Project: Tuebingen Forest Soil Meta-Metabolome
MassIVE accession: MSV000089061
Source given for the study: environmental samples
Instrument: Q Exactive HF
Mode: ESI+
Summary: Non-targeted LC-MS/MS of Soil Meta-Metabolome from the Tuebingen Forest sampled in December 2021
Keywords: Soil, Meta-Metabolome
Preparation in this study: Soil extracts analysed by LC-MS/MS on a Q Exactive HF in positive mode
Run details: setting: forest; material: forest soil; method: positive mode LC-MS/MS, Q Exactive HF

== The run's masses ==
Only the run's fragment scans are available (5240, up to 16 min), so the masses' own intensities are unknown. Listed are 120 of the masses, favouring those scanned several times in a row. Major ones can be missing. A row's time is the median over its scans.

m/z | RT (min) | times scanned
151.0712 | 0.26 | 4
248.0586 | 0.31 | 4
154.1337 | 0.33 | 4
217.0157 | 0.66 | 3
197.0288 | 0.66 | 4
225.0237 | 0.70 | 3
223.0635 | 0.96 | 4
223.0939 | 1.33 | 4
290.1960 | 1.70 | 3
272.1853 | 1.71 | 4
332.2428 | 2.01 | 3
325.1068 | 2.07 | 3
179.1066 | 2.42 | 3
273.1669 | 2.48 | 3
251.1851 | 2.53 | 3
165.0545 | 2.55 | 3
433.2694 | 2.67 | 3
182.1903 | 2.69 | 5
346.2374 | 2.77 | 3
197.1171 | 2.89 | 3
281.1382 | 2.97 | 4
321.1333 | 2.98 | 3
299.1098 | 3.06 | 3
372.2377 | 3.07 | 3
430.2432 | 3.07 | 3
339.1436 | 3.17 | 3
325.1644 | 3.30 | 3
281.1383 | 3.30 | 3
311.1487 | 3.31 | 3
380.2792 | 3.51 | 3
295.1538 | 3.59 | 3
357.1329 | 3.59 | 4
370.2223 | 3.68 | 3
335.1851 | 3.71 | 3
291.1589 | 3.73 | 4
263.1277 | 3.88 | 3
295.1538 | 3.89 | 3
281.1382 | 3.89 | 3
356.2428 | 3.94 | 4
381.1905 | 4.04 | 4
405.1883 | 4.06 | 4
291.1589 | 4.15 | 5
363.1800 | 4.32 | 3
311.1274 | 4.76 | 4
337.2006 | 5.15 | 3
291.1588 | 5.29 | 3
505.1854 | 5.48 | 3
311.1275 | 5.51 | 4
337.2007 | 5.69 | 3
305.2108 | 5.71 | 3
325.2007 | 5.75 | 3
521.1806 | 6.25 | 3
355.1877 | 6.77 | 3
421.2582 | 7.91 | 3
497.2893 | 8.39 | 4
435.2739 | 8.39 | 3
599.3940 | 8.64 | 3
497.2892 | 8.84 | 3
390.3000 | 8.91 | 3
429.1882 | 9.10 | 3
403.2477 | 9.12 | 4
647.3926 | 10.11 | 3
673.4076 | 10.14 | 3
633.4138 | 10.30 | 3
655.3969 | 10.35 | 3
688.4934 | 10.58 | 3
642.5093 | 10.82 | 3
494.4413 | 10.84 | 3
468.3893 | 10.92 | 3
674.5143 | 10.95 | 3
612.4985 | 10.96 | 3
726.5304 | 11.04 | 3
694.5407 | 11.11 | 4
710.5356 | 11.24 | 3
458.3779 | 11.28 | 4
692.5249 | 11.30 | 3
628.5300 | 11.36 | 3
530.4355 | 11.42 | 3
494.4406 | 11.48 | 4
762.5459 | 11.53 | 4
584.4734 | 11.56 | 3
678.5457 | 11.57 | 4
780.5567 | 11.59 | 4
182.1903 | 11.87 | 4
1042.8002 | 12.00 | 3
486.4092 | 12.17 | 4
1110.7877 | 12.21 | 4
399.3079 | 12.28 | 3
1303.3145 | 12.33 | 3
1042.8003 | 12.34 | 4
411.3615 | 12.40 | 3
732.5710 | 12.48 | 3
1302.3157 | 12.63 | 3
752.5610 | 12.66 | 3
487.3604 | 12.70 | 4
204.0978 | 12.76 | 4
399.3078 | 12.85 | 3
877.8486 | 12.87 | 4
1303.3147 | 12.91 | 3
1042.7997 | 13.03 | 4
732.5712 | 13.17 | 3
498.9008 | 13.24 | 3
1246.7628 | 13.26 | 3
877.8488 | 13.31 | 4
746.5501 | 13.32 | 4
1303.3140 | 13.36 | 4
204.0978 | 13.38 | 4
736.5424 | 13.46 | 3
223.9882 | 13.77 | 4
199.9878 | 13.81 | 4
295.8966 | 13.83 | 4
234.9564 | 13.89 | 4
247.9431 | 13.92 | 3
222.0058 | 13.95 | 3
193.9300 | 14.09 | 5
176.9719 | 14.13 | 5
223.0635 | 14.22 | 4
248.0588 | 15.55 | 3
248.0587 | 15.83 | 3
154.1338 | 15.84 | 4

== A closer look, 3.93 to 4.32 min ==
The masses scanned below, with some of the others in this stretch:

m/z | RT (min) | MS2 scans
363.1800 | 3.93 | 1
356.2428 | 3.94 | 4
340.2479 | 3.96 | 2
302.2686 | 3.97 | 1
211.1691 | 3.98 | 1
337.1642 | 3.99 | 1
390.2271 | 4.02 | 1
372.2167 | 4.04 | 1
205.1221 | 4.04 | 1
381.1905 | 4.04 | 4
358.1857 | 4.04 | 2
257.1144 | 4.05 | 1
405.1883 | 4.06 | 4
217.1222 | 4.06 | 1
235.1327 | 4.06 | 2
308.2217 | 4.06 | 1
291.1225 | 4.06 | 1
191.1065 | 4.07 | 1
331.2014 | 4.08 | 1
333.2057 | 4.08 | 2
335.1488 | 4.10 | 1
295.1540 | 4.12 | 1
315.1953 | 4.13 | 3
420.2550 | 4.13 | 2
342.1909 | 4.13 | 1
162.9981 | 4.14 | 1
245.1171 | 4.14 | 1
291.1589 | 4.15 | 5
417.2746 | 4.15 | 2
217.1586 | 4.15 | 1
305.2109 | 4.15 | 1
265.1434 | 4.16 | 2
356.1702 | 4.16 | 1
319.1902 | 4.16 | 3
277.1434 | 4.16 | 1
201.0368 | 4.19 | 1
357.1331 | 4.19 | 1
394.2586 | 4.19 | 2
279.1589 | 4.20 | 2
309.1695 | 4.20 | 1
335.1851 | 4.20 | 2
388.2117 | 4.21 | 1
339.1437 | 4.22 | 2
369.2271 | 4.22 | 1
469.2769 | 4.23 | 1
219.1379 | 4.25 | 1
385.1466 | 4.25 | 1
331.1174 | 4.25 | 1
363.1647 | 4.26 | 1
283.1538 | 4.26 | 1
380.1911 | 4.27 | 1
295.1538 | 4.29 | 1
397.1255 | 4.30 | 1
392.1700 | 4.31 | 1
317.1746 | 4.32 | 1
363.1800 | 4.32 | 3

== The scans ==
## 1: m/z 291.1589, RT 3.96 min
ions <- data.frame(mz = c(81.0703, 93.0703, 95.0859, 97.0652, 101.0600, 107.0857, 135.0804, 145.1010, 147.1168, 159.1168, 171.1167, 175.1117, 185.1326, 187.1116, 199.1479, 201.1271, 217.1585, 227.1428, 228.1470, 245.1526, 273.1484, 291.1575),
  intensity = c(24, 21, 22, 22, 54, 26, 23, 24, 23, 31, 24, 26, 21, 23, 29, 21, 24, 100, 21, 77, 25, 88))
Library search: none. Formula: undetermined. Neutral losses: H2O to 273.1484, CH2O2 + H2O to 227.1428, C2H2O3 to 217.1585. Small ions: 135.0804 C9H11O+, 107.0857 C8H11+, 101.0600 C5H9O2+, 97.0652 C6H9O+, 95.0859 C7H11+, 93.0703 C7H9+, 81.0703 C6H9+.

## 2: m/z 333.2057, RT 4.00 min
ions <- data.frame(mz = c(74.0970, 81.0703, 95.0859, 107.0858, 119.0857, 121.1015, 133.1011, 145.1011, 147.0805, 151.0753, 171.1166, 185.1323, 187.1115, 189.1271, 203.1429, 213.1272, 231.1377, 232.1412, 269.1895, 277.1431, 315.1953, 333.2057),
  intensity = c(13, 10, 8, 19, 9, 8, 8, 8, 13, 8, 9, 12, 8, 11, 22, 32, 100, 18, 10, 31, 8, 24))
Composition C20H29O4+; not identified further.
Fragment ions: m/z 81.0703 C6H9+; m/z 95.0859 C7H11+; m/z 107.0858 C8H11+; m/z 119.0857 C9H11+; m/z 151.0753 C9H11O2+; m/z 185.1323 C14H17+; m/z 187.1115 C13H15O+; m/z 189.1271 C13H17O+; m/z 203.1429 C14H19O+; m/z 213.1272 C15H17O+; m/z 231.1377 C15H19O2+; m/z 269.1895 C19H25O+ (CH2O2 + H2O lost); m/z 277.1431 C16H21O4+ (C4H8 lost); m/z 315.1953 C20H27O3+ (H2O lost); m/z 333.2057 C20H29O4+ (precursor)

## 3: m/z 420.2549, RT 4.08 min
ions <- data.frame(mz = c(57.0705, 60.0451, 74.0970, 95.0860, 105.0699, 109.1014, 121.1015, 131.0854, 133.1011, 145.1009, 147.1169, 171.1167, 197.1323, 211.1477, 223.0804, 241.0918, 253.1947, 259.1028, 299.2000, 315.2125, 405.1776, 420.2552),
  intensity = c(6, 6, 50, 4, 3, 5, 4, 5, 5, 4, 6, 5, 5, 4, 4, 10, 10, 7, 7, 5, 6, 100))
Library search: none. Formula: undetermined. Small ions: 109.1014 C8H13+, 105.0699 C8H9+, 95.0860 C7H11+.

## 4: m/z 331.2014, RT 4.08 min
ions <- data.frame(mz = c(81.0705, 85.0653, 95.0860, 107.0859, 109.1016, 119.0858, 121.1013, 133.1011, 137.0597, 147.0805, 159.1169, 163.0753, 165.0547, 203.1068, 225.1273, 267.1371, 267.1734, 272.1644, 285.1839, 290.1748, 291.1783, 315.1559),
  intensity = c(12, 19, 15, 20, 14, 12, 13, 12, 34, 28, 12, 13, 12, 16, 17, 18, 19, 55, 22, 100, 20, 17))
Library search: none. Tentative formulas, best first: C19H27N2O3+ 0.43. Small ions: 137.0597 C8H9O2+, 119.0858 C9H11+, 109.1016 C8H13+, 107.0859 C8H11+, 95.0860 C7H11+, 85.0653 C5H9O+.

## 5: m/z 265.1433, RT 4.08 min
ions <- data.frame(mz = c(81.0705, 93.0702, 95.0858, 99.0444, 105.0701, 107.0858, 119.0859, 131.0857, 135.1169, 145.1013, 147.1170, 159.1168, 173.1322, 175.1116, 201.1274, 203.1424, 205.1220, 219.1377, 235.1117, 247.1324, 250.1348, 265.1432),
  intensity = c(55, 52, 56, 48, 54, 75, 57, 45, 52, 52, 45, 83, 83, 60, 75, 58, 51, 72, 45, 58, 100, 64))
C15H21O4+; most likely C15H20O4 as [M+H]+. No structure assigned.
Fragment ions: m/z 81.0705 C6H9+; m/z 93.0702 C7H9+; m/z 95.0858 C7H11+; m/z 99.0444 C5H7O2+; m/z 105.0701 C8H9+; m/z 107.0858 C8H11+; m/z 119.0859 C9H11+; m/z 175.1116 C12H15O+ (C3H6O3 lost); m/z 201.1274 C14H17O+ (CH2O2 + H2O lost); m/z 203.1424 C14H19O+ (CH2O3 lost); m/z 205.1220 C13H17O2+ (C2H4O2 lost); m/z 219.1377 C14H19O2+ (CH2O2 lost); m/z 247.1324 C15H19O3+ (H2O lost); m/z 265.1432 C15H21O4+ (precursor)

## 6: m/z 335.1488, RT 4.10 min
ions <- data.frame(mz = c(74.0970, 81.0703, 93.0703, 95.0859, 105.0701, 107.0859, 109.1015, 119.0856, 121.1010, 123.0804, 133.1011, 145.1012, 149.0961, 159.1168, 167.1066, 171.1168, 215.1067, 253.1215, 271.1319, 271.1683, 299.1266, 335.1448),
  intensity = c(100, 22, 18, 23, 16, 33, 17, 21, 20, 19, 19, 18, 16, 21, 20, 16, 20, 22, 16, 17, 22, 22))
Best ion formula, uncertain: C18H23O6+. This spectrum alone may not be enough to confirm it.
Fragment ions: m/z 81.0703 C6H9+; m/z 93.0703 C7H9+; m/z 95.0859 C7H11+; m/z 105.0701 C8H9+; m/z 107.0859 C8H11+; m/z 109.1015 C8H13+; m/z 119.0856 C9H11+; m/z 123.0804 C8H11O+; m/z 167.1066 C10H15O2+; m/z 215.1067 C14H15O2+

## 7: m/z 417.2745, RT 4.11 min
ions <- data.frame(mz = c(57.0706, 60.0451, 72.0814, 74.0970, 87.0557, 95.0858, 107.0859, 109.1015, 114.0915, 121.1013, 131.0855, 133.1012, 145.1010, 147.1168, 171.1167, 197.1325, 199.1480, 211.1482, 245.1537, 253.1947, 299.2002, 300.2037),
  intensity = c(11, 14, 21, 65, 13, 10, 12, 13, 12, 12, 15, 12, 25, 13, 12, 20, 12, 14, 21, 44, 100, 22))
Composition C24H37N2O4+; not identified further. This ion alone may not settle the call.
Fragment ions: m/z 57.0706 C4H9+; m/z 60.0451 C2H6NO+; m/z 72.0814 C4H10N+; m/z 74.0970 C4H12N+; m/z 87.0557 C3H7N2O+; m/z 95.0858 C7H11+; m/z 107.0859 C8H11+; m/z 109.1015 C8H13+; m/z 114.0915 C6H12NO+; m/z 197.1325 C15H17+; m/z 199.1480 C15H19+; m/z 211.1482 C16H19+; m/z 245.1537 C16H21O2+; m/z 253.1947 C19H25+; m/z 299.2002 C20H27O2+

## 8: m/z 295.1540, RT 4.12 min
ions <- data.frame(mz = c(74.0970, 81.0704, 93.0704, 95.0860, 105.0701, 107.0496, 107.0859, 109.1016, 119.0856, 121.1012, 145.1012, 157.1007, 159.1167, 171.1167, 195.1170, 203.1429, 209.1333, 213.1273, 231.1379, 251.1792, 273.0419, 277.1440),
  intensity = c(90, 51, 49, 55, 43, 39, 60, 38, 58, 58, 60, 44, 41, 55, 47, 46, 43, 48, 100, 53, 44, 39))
C16H23O5+; most likely C16H22O5 as [M+H]+. No structure assigned.
Fragment ions: m/z 81.0704 C6H9+; m/z 93.0704 C7H9+; m/z 95.0860 C7H11+; m/z 105.0701 C8H9+; m/z 107.0496 C7H7O+; m/z 107.0859 C8H11+; m/z 109.1016 C8H13+; m/z 119.0856 C9H11+; m/z 195.1170 C15H15+; m/z 203.1429 C14H19O+ (C2H4O4 lost); m/z 213.1273 C15H17O+; m/z 231.1379 C15H19O2+ (CH2O2 + H2O lost); m/z 277.1440 C16H21O4+ (H2O lost)

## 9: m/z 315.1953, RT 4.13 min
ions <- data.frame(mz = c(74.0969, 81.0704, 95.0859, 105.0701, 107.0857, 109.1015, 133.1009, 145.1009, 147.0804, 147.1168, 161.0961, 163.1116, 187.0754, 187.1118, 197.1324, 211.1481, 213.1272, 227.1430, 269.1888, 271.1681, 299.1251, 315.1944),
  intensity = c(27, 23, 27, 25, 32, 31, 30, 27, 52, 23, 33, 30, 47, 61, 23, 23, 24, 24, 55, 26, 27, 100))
Tentatively CC(C)c1ccc2c(c1)C(=O)CC1C(C)(C(=O)O)CCCC21C or a related isomer (C20H26O3, [M+H]+).
Fragment ions: m/z 81.0704 C6H9+; m/z 95.0859 C7H11+; m/z 105.0701 C8H9+; m/z 107.0857 C8H11+; m/z 109.1015 C8H13+; m/z 161.0961 C11H13O+; m/z 163.1116 C11H15O+; m/z 187.0754 C12H11O2+; m/z 187.1118 C13H15O+; m/z 197.1324 C15H17+; m/z 211.1481 C16H19+; m/z 213.1272 C15H17O+; m/z 227.1430 C16H19O+ (C4H8O2 lost); m/z 315.1944 C20H27O3+ (precursor)
Ranked candidates for C20H26O3 [M+H]+: CC(C)c1ccc2c(c1)C(=O)CC1C(C)(C(=O)O)CCCC21C (0.04); 12-Oxograndiflorenic acid, C=C1CC23CCC4C(C)(C(=O)O)CCCC4(C)C2=CC(=O)C1C3 (0.04); CC(C)c1ccc2c(c1)C(=O)CC1C(C)(OC=O)CCCC21C (0.04); something else (0.88)

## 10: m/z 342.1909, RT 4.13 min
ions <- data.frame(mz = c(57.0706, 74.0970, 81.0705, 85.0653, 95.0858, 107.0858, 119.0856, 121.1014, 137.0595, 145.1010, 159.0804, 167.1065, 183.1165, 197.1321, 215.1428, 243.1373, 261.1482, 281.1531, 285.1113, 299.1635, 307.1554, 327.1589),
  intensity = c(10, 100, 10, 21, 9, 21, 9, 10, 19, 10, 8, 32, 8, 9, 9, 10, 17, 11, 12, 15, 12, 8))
Best ion formula, uncertain: C17H28NO6+.
Fragment ions: m/z 57.0706 C4H9+; m/z 81.0705 C6H9+; m/z 85.0653 C5H9O+; m/z 95.0858 C7H11+; m/z 107.0858 C8H11+; m/z 119.0856 C9H11+; m/z 137.0595 C8H9O2+; m/z 159.0804 C11H11O+; m/z 167.1065 C10H15O2+; m/z 183.1165 C14H15+; m/z 197.1321 C15H17+; m/z 215.1428 C15H19O+; m/z 243.1373 C16H19O2+; m/z 261.1482 C16H21O3+

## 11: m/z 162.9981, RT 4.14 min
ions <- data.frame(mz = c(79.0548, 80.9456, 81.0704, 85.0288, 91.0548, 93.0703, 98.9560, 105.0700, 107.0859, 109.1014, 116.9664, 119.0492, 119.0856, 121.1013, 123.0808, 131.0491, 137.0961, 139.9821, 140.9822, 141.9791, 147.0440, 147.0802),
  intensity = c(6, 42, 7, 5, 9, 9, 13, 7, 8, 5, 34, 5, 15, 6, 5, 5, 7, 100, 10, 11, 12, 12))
Likely inorganic or metal-containing ion. A better scan would help confirm this.

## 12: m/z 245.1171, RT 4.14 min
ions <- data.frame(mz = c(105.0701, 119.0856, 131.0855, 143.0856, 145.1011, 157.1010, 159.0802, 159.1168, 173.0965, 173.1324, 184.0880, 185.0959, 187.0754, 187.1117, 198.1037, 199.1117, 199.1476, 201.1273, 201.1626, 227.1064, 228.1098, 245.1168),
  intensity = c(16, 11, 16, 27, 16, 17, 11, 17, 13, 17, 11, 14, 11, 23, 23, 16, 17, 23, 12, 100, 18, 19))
Composition C15H17O3+; not identified further.
Fragment ions: m/z 105.0701 C8H9+; m/z 119.0856 C9H11+; m/z 143.0856 C11H11+; m/z 159.0802 C11H11O+ (C4H6O2 lost); m/z 173.0965 C12H13O+ (C3H4O2 lost); m/z 184.0880 C13H12O+•; m/z 185.0959 C13H13O+ (C2H4O2 lost); m/z 187.0754 C12H11O2+ (C3H6O lost); m/z 187.1117 C13H15O+ (C2H2O2 lost); m/z 198.1037 C14H14O+•; m/z 199.1117 C14H15O+ (CH2O2 lost); m/z 201.1273 C14H17O+ (CO2 lost); m/z 227.1064 C15H15O2+ (H2O lost); m/z 245.1168 C15H17O3+ (precursor)

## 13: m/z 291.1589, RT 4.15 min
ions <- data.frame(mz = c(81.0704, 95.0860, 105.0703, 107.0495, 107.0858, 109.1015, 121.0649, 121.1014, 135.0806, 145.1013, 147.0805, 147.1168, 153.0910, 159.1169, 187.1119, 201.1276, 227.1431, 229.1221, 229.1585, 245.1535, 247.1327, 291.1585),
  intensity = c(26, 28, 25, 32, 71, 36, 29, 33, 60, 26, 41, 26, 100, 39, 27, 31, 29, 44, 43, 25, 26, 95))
Composition C17H23O4+; not identified further.
Fragment ions: m/z 81.0704 C6H9+; m/z 95.0860 C7H11+; m/z 105.0703 C8H9+; m/z 107.0495 C7H7O+; m/z 107.0858 C8H11+; m/z 109.1015 C8H13+; m/z 121.0649 C8H9O+; m/z 135.0806 C9H11O+; m/z 153.0910 C9H13O2+; m/z 187.1119 C13H15O+; m/z 201.1276 C14H17O+ (C3H6O3 lost); m/z 227.1431 C16H19O+ (CH2O2 + H2O lost); m/z 229.1221 C15H17O2+ (C2H6O2 lost); m/z 229.1585 C16H21O+ (CH2O3 lost); m/z 245.1535 C16H21O2+ (CH2O2 lost); m/z 247.1327 C15H19O3+ (C2H4O lost); m/z 291.1585 C17H23O4+ (precursor)

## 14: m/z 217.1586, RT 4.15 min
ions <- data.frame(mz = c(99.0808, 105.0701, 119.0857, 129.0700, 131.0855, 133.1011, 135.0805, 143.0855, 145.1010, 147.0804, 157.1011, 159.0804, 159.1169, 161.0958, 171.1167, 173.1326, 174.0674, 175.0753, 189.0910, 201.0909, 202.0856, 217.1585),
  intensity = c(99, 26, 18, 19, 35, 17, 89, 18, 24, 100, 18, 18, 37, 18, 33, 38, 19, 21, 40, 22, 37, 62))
Composition C15H21O+; not identified further.
Fragment ions: m/z 99.0808 C6H11O+; m/z 105.0701 C8H9+; m/z 119.0857 C9H11+ (C6H10O lost); m/z 129.0700 C10H9+ (C5H12O lost); m/z 135.0805 C9H11O+ (C6H10 lost); m/z 143.0855 C11H11+ (C4H10O lost); m/z 159.0804 C11H11O+ (C4H10 lost); m/z 161.0958 C11H13O+ (C4H8 lost); m/z 217.1585 C15H21O+ (precursor)

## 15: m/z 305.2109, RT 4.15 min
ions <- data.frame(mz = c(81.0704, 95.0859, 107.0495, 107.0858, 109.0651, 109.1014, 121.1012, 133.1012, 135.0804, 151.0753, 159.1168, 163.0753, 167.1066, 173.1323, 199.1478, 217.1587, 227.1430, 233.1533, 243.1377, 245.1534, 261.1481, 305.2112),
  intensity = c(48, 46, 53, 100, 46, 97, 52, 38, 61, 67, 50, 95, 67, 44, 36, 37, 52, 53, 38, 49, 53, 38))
Composition C19H29O3+; not identified further.
Fragment ions: m/z 81.0704 C6H9+; m/z 95.0859 C7H11+; m/z 107.0495 C7H7O+; m/z 107.0858 C8H11+; m/z 109.0651 C7H9O+; m/z 109.1014 C8H13+; m/z 135.0804 C9H11O+; m/z 151.0753 C9H11O2+; m/z 163.0753 C10H11O2+; m/z 167.1066 C10H15O2+; m/z 199.1478 C15H19+; m/z 217.1587 C15H21O+ (C4H8O2 lost); m/z 227.1430 C16H19O+; m/z 233.1533 C15H21O2+ (C4H8O lost); m/z 243.1377 C16H19O2+; m/z 245.1534 C16H21O2+ (C3H8O lost); m/z 261.1481 C16H21O3+ (C3H8 lost); m/z 305.2112 C19H29O3+ (precursor)

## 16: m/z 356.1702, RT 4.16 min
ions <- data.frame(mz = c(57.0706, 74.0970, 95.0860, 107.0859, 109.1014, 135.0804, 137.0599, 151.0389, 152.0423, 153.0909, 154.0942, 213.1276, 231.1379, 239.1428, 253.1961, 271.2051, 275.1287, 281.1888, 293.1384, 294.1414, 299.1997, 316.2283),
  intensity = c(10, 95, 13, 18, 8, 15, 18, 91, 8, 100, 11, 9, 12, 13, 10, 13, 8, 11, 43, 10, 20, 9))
Composition C17H26NO7+; not identified further.
Fragment ions: m/z 57.0706 C4H9+; m/z 95.0860 C7H11+; m/z 107.0859 C8H11+; m/z 109.1014 C8H13+; m/z 135.0804 C9H11O+; m/z 137.0599 C8H9O2+; m/z 151.0389 C8H7O3+; m/z 153.0909 C9H13O2+; m/z 213.1276 C15H17O+; m/z 231.1379 C15H19O2+; m/z 275.1287 C16H19O4+; m/z 293.1384 C16H21O5+ (CH5NO2 lost)

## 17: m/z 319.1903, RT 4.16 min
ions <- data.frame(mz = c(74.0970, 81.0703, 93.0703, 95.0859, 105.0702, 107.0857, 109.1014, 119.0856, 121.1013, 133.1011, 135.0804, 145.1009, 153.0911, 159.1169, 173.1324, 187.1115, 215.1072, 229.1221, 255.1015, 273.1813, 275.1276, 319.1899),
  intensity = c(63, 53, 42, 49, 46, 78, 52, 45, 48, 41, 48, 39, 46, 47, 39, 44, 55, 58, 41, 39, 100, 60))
Composition C19H27O4+; not identified further.
Fragment ions: m/z 81.0703 C6H9+; m/z 93.0703 C7H9+; m/z 95.0859 C7H11+; m/z 105.0702 C8H9+; m/z 107.0857 C8H11+; m/z 109.1014 C8H13+; m/z 119.0856 C9H11+; m/z 135.0804 C9H11O+; m/z 153.0911 C9H13O2+; m/z 187.1115 C13H15O+; m/z 215.1072 C14H15O2+; m/z 229.1221 C15H17O2+ (C4H10O2 lost); m/z 275.1276 C16H19O4+ (C3H8 lost); m/z 319.1899 C19H27O4+ (precursor)

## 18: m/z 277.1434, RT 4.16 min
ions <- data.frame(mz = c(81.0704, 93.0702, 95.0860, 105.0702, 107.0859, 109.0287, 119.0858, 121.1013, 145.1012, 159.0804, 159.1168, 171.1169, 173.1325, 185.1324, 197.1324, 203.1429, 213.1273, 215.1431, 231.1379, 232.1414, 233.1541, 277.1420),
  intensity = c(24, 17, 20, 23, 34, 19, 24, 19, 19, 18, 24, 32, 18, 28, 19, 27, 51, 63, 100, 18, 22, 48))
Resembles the [M+H]+ spectrum of parthenolide (C=C1C(=O)OC2C1CCC(C)=CCCC1(C)OC21, m/z 249.1485); the precursor differs by +CO. That gives C16H20O4 ([M+H]+). The scaffold is a hypothesis.
Fragment ions: m/z 81.0704 C6H9+; m/z 93.0702 C7H9+; m/z 95.0860 C7H11+; m/z 105.0702 C8H9+; m/z 107.0859 C8H11+; m/z 119.0858 C9H11+; m/z 159.0804 C11H11O+; m/z 185.1324 C14H17+ (C2H4O4 lost); m/z 203.1429 C14H19O+ (C2H2O3 lost); m/z 213.1273 C15H17O+ (CH2O2 + H2O lost); m/z 215.1431 C15H19O+ (CH2O3 lost); m/z 231.1379 C15H19O2+ (CH2O2 lost); m/z 277.1420 C16H21O4+ (precursor)

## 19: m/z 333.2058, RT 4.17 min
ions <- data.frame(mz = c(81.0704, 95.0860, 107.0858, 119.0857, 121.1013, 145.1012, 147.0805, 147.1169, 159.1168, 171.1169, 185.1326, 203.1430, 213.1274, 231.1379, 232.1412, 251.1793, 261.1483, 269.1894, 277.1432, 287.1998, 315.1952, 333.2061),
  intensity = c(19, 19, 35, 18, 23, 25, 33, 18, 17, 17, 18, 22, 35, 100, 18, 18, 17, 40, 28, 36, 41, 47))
C20H29O4+; most likely C20H28O4 as [M+H]+. No structure assigned.
Fragment ions: m/z 81.0704 C6H9+; m/z 95.0860 C7H11+; m/z 107.0858 C8H11+; m/z 119.0857 C9H11+; m/z 185.1326 C14H17+; m/z 203.1430 C14H19O+; m/z 213.1274 C15H17O+; m/z 231.1379 C15H19O2+; m/z 251.1793 C19H23+; m/z 261.1483 C16H21O3+ (C4H8O lost); m/z 269.1894 C19H25O+ (CH2O2 + H2O lost); m/z 277.1432 C16H21O4+ (C4H8 lost); m/z 315.1952 C20H27O3+ (H2O lost); m/z 333.2061 C20H29O4+ (precursor)

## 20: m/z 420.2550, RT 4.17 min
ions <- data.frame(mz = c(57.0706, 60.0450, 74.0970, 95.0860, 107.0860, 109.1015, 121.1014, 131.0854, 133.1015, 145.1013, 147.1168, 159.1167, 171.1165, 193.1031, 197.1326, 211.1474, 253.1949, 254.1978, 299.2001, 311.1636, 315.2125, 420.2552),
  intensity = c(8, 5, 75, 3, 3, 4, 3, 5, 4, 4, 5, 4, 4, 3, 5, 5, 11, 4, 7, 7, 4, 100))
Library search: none. Formula: undetermined. Small ions: 109.1015 C8H13+.

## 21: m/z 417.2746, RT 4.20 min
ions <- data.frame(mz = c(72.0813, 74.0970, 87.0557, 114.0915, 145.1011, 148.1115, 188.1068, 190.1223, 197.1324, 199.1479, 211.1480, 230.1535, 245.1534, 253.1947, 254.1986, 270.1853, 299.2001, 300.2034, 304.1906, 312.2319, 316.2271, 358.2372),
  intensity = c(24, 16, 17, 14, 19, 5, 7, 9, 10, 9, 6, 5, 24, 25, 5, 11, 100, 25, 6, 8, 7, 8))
Composition C24H37N2O4+; not identified further. This ion alone may not settle the call.
Fragment ions: m/z 72.0813 C4H10N+; m/z 74.0970 C4H12N+; m/z 87.0557 C3H7N2O+; m/z 114.0915 C6H12NO+; m/z 148.1115 C10H14N+; m/z 188.1068 C12H14NO+; m/z 190.1223 C12H16NO+; m/z 197.1324 C15H17+; m/z 199.1479 C15H19+; m/z 211.1480 C16H19+; m/z 230.1535 C15H20NO+; m/z 245.1534 C16H21O2+; m/z 253.1947 C19H25+; m/z 270.1853 C18H24NO+; m/z 299.2001 C20H27O2+; m/z 304.1906 C18H26NO3+; m/z 312.2319 C21H30NO+; m/z 316.2271 C20H30NO2+; m/z 358.2372 C22H32NO3+ (C2H5NO lost)

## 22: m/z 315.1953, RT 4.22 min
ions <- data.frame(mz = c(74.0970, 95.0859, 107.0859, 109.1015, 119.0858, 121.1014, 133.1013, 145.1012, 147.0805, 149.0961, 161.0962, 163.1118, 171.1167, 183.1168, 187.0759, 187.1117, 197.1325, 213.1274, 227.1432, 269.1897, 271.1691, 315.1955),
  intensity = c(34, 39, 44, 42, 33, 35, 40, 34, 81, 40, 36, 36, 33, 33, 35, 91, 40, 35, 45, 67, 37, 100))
Composition C20H27O3+; not identified further.
Fragment ions: m/z 95.0859 C7H11+; m/z 107.0859 C8H11+; m/z 109.1015 C8H13+; m/z 119.0858 C9H11+; m/z 161.0962 C11H13O+; m/z 163.1118 C11H15O+; m/z 183.1168 C14H15+; m/z 187.0759 C12H11O2+; m/z 187.1117 C13H15O+; m/z 197.1325 C15H17+; m/z 213.1274 C15H17O+; m/z 227.1432 C16H19O+ (C4H8O2 lost); m/z 269.1897 C19H25O+ (CH2O2 lost); m/z 271.1691 C18H23O2+ (C2H4O lost); m/z 315.1955 C20H27O3+ (precursor)
Ranked candidates: CC(C)(O)c1ccc2c(c1)C(O)CC1C(C)(C(=O)O)CCCC21C as [M+H-H2O]+ (0.06); CC(C)c1ccc2c(c1)C(=O)CC1C(C)(C(=O)O)CCCC21C as [M+H]+ (0.05); 12-Oxograndiflorenic acid, C=C1CC23CCC4C(C)(C(=O)O)CCCC4(C)C2=CC(=O)C1C3 as [M+H]+ (0.05); C=C(CO)c1ccc2c(c1)CCC1C(C)(C(=O)O)CCCC21C as [M+H]+ (0.04); something else (0.80)

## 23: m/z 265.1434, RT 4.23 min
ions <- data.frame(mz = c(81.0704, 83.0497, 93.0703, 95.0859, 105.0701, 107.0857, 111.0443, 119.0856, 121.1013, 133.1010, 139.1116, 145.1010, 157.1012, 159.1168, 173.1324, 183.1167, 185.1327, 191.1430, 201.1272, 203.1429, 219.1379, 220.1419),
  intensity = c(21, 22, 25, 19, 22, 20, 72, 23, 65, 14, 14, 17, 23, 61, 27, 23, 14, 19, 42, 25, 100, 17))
C15H21O4+; most likely C15H20O4 as [M+H]+. No structure assigned.
Fragment ions: m/z 81.0704 C6H9+; m/z 83.0497 C5H7O+; m/z 93.0703 C7H9+; m/z 95.0859 C7H11+; m/z 105.0701 C8H9+; m/z 107.0857 C8H11+; m/z 111.0443 C6H7O2+; m/z 119.0856 C9H11+; m/z 139.1116 C9H15O+; m/z 183.1167 C14H15+; m/z 185.1327 C14H17+ (CH4O4 lost); m/z 191.1430 C13H19O+ (C2H2O3 lost); m/z 201.1272 C14H17O+ (CH2O2 + H2O lost); m/z 203.1429 C14H19O+ (CH2O3 lost); m/z 219.1379 C14H19O2+ (CH2O2 lost)
Ranked candidates for C15H20O4 [M+H]+: Burrodin, C=C1C(=O)OC2CC(C)C3C(O)CC(=O)C3(C)CC12 (0.14); C=C1C(=O)OCC1CC=C(C)CC1CC(C)C(=O)O1 (0.04); something else (0.82)

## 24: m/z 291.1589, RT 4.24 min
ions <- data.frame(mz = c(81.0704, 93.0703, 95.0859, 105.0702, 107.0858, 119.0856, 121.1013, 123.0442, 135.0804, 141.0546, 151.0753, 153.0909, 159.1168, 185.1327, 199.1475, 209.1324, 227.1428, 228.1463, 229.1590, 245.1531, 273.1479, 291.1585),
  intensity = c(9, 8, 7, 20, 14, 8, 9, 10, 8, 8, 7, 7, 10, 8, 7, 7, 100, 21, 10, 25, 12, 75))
Composition C17H23O4+; not identified further.
Fragment ions: m/z 81.0704 C6H9+; m/z 93.0703 C7H9+; m/z 95.0859 C7H11+; m/z 105.0702 C8H9+; m/z 107.0858 C8H11+; m/z 119.0856 C9H11+; m/z 123.0442 C7H7O2+; m/z 135.0804 C9H11O+; m/z 141.0546 C7H9O3+; m/z 151.0753 C9H11O2+; m/z 153.0909 C9H13O2+; m/z 185.1327 C14H17+; m/z 199.1475 C15H19+ (C2H4O4 lost); m/z 209.1324 C16H17+; m/z 227.1428 C16H19O+ (CH2O2 + H2O lost); m/z 229.1590 C16H21O+ (CH2O3 lost); m/z 245.1531 C16H21O2+ (CH2O2 lost); m/z 273.1479 C17H21O3+ (H2O lost); m/z 291.1585 C17H23O4+ (precursor)

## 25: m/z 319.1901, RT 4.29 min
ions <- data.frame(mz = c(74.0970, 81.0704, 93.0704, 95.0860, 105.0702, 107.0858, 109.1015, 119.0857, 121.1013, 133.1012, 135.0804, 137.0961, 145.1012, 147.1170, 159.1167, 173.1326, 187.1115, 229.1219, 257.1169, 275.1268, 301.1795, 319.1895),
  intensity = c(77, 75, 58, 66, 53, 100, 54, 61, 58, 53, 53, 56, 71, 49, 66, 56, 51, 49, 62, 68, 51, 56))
Composition C19H27O4+; not identified further.
Fragment ions: m/z 81.0704 C6H9+; m/z 93.0704 C7H9+; m/z 95.0860 C7H11+; m/z 105.0702 C8H9+; m/z 107.0858 C8H11+; m/z 109.1015 C8H13+; m/z 119.0857 C9H11+; m/z 135.0804 C9H11O+; m/z 137.0961 C9H13O+; m/z 187.1115 C13H15O+; m/z 229.1219 C15H17O2+ (C4H10O2 lost); m/z 257.1169 C16H17O3+; m/z 301.1795 C19H25O3+ (H2O lost); m/z 319.1895 C19H27O4+ (precursor)

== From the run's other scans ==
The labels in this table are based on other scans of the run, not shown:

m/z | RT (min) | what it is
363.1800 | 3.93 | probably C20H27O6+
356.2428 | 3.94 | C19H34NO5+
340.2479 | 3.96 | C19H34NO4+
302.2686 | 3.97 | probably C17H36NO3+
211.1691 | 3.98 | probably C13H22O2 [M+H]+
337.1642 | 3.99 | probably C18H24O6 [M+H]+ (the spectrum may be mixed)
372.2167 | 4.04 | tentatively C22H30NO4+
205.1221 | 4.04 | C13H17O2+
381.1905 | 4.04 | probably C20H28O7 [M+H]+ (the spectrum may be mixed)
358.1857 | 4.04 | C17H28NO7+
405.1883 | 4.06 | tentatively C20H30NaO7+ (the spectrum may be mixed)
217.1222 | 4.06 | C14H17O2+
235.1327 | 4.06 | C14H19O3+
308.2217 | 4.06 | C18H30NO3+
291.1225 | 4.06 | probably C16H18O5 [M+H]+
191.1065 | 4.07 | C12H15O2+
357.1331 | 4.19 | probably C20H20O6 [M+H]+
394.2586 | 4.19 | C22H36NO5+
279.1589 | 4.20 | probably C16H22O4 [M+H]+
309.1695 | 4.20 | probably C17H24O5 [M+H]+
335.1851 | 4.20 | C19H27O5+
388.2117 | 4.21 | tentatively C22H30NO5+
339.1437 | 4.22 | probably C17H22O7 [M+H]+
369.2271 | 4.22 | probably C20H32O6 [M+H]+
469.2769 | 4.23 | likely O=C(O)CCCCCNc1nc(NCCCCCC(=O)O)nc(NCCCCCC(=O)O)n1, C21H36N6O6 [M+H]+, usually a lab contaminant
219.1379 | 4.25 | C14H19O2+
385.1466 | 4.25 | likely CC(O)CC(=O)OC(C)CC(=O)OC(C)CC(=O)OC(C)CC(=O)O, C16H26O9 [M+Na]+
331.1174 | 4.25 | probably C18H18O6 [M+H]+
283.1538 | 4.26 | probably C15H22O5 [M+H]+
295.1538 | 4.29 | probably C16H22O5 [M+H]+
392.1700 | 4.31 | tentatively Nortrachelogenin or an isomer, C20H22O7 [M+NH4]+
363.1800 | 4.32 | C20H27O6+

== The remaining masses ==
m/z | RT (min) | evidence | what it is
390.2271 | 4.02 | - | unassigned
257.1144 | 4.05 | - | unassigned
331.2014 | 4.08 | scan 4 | unassigned
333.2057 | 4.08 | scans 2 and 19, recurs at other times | probably C20H28O4 [M+H]+ (perhaps background, or a peak's tail)
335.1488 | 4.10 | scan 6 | tentatively C18H23O6+
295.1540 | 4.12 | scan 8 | probably C16H22O5 [M+H]+
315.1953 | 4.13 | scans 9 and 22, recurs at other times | tentatively CC(C)c1ccc2c(c1)C(=O)CC1C(C)(C(=O)O)CCCC21C or an isomer, C20H26O3 [M+H]+ (perhaps background, or a peak's tail)
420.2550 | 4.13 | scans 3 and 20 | unassigned
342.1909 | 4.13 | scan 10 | tentatively C17H28NO6+
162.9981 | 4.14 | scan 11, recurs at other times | probably an inorganic or metal-containing ion (perhaps background, or a peak's tail)
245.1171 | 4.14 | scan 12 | C15H17O3+
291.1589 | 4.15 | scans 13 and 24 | C17H23O4+
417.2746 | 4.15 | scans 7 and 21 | probably C24H37N2O4+
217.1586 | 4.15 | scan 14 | C15H21O+
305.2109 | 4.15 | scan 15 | C19H29O3+
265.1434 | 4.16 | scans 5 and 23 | probably C15H20O4 [M+H]+
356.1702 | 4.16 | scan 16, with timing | probably [M+NH4]+ of the molecule that gives 339.1437 (C17H22O7)
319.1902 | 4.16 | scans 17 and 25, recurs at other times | C19H27O4+ (perhaps background, or a peak's tail)
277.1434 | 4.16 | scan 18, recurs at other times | probably C16H20O4 [M+H]+ (perhaps background, or a peak's tail)
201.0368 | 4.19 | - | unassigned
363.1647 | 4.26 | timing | probably [M+H]+ of the molecule that gives 385.1466 (C16H26O9)
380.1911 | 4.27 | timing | probably [M+NH4]+ of the molecule that gives 385.1466 (C16H26O9)
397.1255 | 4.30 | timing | probably [M+Na]+ of the molecule that gives 392.1700 (tentatively Nortrachelogenin or an isomer)
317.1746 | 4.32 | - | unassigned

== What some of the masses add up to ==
- At 4.22 min, 2 masses probably come from one molecule, C17H22O7: 339.1437 [M+H]+ and 356.1702 [M+NH4]+.
- At 4.25 min, 3 masses probably come from one molecule, likely CC(O)CC(=O)OC(C)CC(=O)OC(C)CC(=O)OC(C)CC(=O)O (C16H26O9): 385.1466 [M+Na]+, 363.1647 [M+H]+ and 380.1911 [M+NH4]+.
- At 4.31 min, 2 masses probably come from one molecule, tentatively Nortrachelogenin or an isomer (C20H22O7): 392.1700 [M+NH4]+ and 397.1255 [M+Na]+.